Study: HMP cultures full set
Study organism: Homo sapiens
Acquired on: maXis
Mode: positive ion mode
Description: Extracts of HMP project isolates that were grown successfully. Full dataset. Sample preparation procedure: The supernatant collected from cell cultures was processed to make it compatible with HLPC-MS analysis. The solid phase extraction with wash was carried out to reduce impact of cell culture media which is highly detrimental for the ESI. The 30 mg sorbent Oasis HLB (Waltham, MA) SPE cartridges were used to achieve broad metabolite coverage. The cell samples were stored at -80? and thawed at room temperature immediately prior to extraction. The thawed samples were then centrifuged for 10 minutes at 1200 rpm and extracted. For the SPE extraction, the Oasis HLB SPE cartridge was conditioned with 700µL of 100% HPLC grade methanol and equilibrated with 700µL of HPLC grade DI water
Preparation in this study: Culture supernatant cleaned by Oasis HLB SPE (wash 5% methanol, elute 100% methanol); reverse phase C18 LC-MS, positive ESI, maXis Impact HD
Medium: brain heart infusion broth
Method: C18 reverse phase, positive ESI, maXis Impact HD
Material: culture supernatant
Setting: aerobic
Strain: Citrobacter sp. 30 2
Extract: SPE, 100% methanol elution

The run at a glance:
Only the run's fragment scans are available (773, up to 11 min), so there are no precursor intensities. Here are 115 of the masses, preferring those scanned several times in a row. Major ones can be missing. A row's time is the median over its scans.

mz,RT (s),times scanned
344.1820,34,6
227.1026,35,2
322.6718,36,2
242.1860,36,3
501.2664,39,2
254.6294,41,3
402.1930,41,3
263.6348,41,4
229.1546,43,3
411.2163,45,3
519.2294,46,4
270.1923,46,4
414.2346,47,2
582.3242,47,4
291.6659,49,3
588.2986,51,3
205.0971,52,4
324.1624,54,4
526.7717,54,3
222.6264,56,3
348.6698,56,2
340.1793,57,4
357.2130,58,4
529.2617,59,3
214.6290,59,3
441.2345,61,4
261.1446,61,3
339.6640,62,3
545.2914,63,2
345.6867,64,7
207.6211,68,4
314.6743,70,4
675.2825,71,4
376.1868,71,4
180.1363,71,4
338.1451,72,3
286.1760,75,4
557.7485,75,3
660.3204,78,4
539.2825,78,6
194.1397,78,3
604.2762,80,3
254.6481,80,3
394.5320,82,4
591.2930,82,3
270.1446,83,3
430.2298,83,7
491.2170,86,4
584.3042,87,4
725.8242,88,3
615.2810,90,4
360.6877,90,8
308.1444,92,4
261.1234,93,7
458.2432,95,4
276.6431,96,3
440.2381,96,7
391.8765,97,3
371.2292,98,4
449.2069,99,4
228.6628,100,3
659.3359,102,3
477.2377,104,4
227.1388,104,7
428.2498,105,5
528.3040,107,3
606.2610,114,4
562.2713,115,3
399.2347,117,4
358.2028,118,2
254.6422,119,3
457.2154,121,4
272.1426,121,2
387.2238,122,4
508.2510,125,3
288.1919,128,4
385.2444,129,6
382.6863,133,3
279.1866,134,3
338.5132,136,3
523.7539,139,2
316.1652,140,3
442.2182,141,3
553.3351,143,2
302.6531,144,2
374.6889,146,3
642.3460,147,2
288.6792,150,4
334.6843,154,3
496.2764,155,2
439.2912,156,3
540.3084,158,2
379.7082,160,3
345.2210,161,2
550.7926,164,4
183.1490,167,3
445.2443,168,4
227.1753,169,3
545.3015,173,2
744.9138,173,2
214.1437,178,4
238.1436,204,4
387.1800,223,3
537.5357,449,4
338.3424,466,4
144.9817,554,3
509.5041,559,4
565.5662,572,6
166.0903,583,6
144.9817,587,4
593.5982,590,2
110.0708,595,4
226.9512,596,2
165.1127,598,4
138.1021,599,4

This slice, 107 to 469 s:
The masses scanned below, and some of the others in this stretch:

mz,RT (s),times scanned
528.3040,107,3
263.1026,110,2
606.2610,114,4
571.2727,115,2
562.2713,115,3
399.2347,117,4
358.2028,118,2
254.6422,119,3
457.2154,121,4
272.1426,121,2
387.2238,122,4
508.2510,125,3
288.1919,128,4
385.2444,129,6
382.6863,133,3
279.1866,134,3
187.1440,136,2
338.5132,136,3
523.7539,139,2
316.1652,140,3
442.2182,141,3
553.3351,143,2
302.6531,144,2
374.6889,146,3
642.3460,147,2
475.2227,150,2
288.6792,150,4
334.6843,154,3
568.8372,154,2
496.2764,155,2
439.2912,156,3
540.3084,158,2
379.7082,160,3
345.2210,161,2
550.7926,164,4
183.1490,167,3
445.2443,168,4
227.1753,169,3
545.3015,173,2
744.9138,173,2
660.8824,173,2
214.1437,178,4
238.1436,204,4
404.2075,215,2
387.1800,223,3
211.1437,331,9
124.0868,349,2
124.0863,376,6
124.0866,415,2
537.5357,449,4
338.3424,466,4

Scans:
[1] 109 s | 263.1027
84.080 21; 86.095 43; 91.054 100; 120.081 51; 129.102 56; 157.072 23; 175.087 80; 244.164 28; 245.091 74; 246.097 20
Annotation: Ion C13H15N2O4+, likely [M+H]+ of C13H14N2O4; structure open.
Structure candidates for C13H14N2O4 [M+H]+, most likely first: 0.19 O=C(O)CC1NC(=O)C(Cc2ccccc2)NC1=O | 0.06 O=C(O)CCC1NC(=O)N(Cc2ccccc2)C1=O | 0.04 CN1Cc2cc(C=O)ccc2NC(CC(=O)O)C1=O | 0.71 none of these
Peak assignments: 245.091: C13H13N2O3+ (H2O lost) | 175.087: C10H11N2O+ (C3H4O3 lost) | 120.081: C8H10N+ (C5H5NO4 lost) | 91.054: C7H7+ (C6H8N2O4 lost) | 84.080: C5H10N+ (C8H5NO4 lost)

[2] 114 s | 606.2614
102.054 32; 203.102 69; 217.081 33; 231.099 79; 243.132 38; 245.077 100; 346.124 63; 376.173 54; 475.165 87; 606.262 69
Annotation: Ion C24H40N5O13+, likely [M+H]+ of C24H39N5O13; structure open.
Structure candidates for C24H39N5O13 [M+H]+, most likely first: 0.06 CCC(C)C(NC(=O)C(CCC(=O)O)NC(=O)C(CC(=O)O)NC(=O)C(CCC(=O)O)NC(=O)C(N)C(C)O)C(=O)O (in silico) | 0.04 CC(C)CC(NC(=O)C(CCC(=O)O)NC(=O)C(CC(=O)O)NC(=O)C(CCC(=O)O)NC(=O)C(N)C(C)O)C(=O)O (in silico) | 0.90 none of these
Peak assignments: 606.262: C24H40N5O13+ precursor | 475.165: C18H27N4O11+ (C6H13NO2 lost) | 346.124: C13H20N3O8+ | 245.077: C9H13N2O6+ | 243.132: C11H19N2O4+ | 231.099: C9H15N2O5+ | 217.081: C8H13N2O5+ | 203.102: C8H15N2O4+ | 102.054: C4H8NO2+

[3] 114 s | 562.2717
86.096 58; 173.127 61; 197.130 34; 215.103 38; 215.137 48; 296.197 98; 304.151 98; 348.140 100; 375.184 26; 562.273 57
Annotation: Ion C23H40N5O11+, likely [M+H]+ of C23H39N5O11; structure open. Class: Carboxylic acids and derivatives.
Peak assignments: 562.273: C23H40N5O11+ precursor | 348.140: C13H22N3O8+ | 296.197: C15H26N3O3+ | 215.103: C9H15N2O4+ | 173.127: C8H17N2O2+ | 86.096: C5H12N+

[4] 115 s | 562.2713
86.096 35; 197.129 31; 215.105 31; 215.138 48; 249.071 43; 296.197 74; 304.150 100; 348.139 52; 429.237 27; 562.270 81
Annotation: Ion C23H40N5O11+, likely [M+H]+ of C23H39N5O11; structure open.
Peak assignments: 562.270: C23H40N5O11+ precursor | 348.139: C13H22N3O8+ | 304.150: C12H22N3O6+ | 296.197: C15H26N3O3+ | 249.071: C8H13N2O7+ | 215.138: C10H19N2O3+ | 197.129: C10H17N2O2+ | 86.096: C5H12N+

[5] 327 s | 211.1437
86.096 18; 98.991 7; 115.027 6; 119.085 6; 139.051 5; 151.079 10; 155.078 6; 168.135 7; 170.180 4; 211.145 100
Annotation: Ion C11H19N2O2+, likely [M+H]+ of C11H18N2O2; structure open.

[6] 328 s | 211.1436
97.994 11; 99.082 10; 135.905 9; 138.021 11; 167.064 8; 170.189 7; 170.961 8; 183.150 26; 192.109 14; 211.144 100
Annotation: Ion C11H19N2O2+, likely [M+H]+ of C11H18N2O2; structure open.

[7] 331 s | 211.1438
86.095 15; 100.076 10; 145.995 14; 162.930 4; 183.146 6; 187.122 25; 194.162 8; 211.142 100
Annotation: Ion C11H19N2O2+, likely [M+H]+ of C11H18N2O2; structure open.

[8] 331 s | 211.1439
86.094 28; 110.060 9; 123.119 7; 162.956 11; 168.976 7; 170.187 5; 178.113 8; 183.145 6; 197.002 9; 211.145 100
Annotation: Ion C11H19N2O2+, likely [M+H]+ of C11H18N2O2; structure open.

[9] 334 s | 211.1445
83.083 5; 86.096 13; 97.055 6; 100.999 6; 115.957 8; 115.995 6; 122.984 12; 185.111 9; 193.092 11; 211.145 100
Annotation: The ion is C11H19N2O2+. This scan alone may not settle the call.

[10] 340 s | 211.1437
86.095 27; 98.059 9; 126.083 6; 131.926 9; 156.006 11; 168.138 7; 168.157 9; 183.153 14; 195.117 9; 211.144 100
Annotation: Ion C11H19N2O2+, likely [M+H]+ of C11H18N2O2; structure open.

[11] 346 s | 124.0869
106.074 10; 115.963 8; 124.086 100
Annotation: Tentative composition C6H10N3+. This scan alone may not settle the call.

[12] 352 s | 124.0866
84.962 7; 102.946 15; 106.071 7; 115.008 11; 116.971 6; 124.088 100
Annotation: Tentative composition C6H10N3+.

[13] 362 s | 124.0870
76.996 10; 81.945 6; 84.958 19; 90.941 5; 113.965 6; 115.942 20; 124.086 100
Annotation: Ion C6H10N3+, likely [M+H]+ of C6H9N3; structure open.

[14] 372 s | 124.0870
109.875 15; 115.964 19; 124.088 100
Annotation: The ion is C6H10N3+. This scan alone may not settle the call.

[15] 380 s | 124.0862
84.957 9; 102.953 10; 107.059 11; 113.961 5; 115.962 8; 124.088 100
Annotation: Tentative composition C6H10N3+.

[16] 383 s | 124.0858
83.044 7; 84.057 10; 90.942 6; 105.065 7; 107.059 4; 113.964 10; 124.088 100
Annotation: The ion is C6H10N3+. This scan alone may not settle the call.

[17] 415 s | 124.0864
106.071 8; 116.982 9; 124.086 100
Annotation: Tentative composition C6H10N3+. This scan alone may not settle the call.

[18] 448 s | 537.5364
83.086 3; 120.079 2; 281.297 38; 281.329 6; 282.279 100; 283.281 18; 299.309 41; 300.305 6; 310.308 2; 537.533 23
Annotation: [M+H]+ of C34H68N2O2; a weak lead is N-[2-(hexadecanoylamino)ethyl]hexadecanamide, CCCCCCCCCCCCCCCC(=O)NCCNC(=O)CCCCCCCCCCCCCCC or something close to it. Class: Fatty Acyls. This scan alone may not settle the call.
Peak assignments: 537.533: C34H69N2O2+ precursor | 282.279: C18H36NO+

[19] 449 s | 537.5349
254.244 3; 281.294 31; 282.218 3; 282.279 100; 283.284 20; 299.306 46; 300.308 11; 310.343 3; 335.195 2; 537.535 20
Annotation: [M+H]+ of C34H68N2O2; a weak lead is N-[2-(hexadecanoylamino)ethyl]hexadecanamide, CCCCCCCCCCCCCCCC(=O)NCCNC(=O)CCCCCCCCCCCCCCC or something close to it. Class: Fatty Acyls.
Peak assignments: 537.535: C34H69N2O2+ precursor | 299.306: C18H39N2O+ | 282.279: C18H36NO+ | 281.294: C18H37N2+

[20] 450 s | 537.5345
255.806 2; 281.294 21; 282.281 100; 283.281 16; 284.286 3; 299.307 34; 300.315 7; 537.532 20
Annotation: [M+H]+ of C34H68N2O2; a weak lead is N-[2-(hexadecanoylamino)ethyl]hexadecanamide, CCCCCCCCCCCCCCCC(=O)NCCNC(=O)CCCCCCCCCCCCCCC or something close to it. Class: Fatty Acyls. This scan alone may not settle the call.
Peak assignments: 537.532: C34H69N2O2+ precursor | 282.281: C18H36NO+ | 281.294: C18H37N2+

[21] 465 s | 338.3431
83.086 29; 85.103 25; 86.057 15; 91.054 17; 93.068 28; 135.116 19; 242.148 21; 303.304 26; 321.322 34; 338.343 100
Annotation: Tentative composition C22H44NO+.

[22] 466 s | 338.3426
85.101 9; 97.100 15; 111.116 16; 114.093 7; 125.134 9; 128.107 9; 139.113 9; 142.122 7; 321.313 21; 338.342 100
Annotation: A weak lead: FA 22:1 amide, C22H43NO, [M+H]+.

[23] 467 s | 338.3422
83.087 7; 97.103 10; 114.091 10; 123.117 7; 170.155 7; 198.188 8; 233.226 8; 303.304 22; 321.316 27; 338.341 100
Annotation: The ion is C22H44NO+. This scan alone may not settle the call.

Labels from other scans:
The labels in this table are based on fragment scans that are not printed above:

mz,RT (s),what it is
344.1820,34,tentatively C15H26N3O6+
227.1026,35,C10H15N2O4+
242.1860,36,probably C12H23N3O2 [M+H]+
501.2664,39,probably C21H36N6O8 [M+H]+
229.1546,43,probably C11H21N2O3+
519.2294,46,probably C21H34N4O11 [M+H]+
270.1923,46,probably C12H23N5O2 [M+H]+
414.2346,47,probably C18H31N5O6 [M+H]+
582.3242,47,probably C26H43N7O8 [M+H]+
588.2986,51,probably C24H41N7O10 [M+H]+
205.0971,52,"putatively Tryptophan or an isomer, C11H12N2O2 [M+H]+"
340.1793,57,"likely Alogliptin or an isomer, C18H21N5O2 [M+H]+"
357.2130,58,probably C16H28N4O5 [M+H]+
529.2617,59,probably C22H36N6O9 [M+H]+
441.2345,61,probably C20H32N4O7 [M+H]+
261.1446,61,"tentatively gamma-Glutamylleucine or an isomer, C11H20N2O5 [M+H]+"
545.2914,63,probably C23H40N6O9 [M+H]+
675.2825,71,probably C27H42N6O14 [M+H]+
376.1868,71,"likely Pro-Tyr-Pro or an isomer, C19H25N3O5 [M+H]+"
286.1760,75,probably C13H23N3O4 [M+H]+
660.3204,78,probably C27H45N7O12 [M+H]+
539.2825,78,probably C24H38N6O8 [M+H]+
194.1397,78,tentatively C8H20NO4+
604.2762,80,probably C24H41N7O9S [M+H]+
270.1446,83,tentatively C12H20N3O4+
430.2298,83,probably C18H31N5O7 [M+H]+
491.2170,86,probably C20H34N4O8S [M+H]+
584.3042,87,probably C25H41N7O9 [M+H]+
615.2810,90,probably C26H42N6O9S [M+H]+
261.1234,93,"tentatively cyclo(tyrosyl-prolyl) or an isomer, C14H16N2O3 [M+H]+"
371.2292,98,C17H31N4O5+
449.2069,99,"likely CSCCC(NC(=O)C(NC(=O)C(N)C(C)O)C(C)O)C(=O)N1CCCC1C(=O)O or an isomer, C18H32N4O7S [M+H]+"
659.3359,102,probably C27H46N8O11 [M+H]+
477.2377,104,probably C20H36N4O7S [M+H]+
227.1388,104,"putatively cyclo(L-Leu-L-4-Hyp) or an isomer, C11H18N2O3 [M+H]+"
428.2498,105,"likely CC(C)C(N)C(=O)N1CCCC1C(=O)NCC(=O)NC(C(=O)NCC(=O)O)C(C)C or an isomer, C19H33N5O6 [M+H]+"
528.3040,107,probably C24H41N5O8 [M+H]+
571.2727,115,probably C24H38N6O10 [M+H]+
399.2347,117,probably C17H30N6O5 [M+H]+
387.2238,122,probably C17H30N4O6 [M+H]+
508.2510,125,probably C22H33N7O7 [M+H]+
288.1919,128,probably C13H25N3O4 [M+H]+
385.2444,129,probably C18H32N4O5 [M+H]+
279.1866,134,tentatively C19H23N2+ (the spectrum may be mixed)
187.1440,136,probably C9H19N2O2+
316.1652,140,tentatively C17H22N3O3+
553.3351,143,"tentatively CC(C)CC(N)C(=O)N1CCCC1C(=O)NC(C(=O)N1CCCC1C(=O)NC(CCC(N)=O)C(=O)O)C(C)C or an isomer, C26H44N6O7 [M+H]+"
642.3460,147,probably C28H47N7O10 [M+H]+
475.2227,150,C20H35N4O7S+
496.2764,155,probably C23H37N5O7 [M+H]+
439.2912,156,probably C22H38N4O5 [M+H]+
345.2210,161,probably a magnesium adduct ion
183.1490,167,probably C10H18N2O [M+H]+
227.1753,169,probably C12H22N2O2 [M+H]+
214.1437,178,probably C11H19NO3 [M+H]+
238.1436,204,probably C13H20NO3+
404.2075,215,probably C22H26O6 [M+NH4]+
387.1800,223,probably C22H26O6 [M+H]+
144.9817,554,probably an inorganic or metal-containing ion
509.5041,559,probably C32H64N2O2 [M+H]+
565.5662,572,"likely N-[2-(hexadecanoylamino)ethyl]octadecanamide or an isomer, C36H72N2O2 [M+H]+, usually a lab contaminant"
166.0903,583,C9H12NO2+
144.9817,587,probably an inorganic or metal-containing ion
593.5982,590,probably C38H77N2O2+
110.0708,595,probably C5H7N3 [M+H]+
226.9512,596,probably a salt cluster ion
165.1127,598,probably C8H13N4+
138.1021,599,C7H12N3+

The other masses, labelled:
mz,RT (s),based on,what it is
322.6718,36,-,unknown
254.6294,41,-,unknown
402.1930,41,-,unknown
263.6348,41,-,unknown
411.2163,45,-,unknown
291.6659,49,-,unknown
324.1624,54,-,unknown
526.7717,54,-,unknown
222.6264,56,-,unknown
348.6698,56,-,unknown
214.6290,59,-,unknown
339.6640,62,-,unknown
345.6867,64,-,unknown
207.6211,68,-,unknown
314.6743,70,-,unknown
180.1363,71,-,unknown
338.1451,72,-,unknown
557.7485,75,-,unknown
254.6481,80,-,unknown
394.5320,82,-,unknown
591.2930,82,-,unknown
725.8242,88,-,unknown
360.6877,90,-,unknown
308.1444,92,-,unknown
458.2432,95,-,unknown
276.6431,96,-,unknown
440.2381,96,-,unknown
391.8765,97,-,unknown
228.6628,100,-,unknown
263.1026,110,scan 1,probably C13H14N2O4 [M+H]+
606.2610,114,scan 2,probably C24H39N5O13 [M+H]+
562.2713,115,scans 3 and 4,probably C23H39N5O11 [M+H]+
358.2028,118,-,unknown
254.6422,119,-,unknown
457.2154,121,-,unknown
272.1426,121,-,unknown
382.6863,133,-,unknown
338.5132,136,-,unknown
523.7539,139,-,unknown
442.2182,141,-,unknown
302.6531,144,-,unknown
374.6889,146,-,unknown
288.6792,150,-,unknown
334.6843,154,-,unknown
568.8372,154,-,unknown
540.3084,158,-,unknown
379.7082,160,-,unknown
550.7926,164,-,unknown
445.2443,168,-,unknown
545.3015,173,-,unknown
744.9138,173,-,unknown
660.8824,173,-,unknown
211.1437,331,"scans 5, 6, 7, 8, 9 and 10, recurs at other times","probably C11H18N2O2 [M+H]+ (perhaps background, or a peak's tail)"
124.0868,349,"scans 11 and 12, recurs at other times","tentatively C6H10N3+ (perhaps background, or a peak's tail)"
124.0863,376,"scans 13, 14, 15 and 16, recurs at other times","probably C6H9N3 [M+H]+ (perhaps background, or a peak's tail)"
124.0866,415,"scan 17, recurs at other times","tentatively C6H10N3+ (perhaps background, or a peak's tail)"
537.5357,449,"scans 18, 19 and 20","tentatively N-[2-(hexadecanoylamino)ethyl]hexadecanamide or an isomer, C34H68N2O2 [M+H]+, usually a lab contaminant"
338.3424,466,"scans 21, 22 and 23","tentatively FA 22:1 amide, C22H43NO [M+H]+, usually a lab contaminant"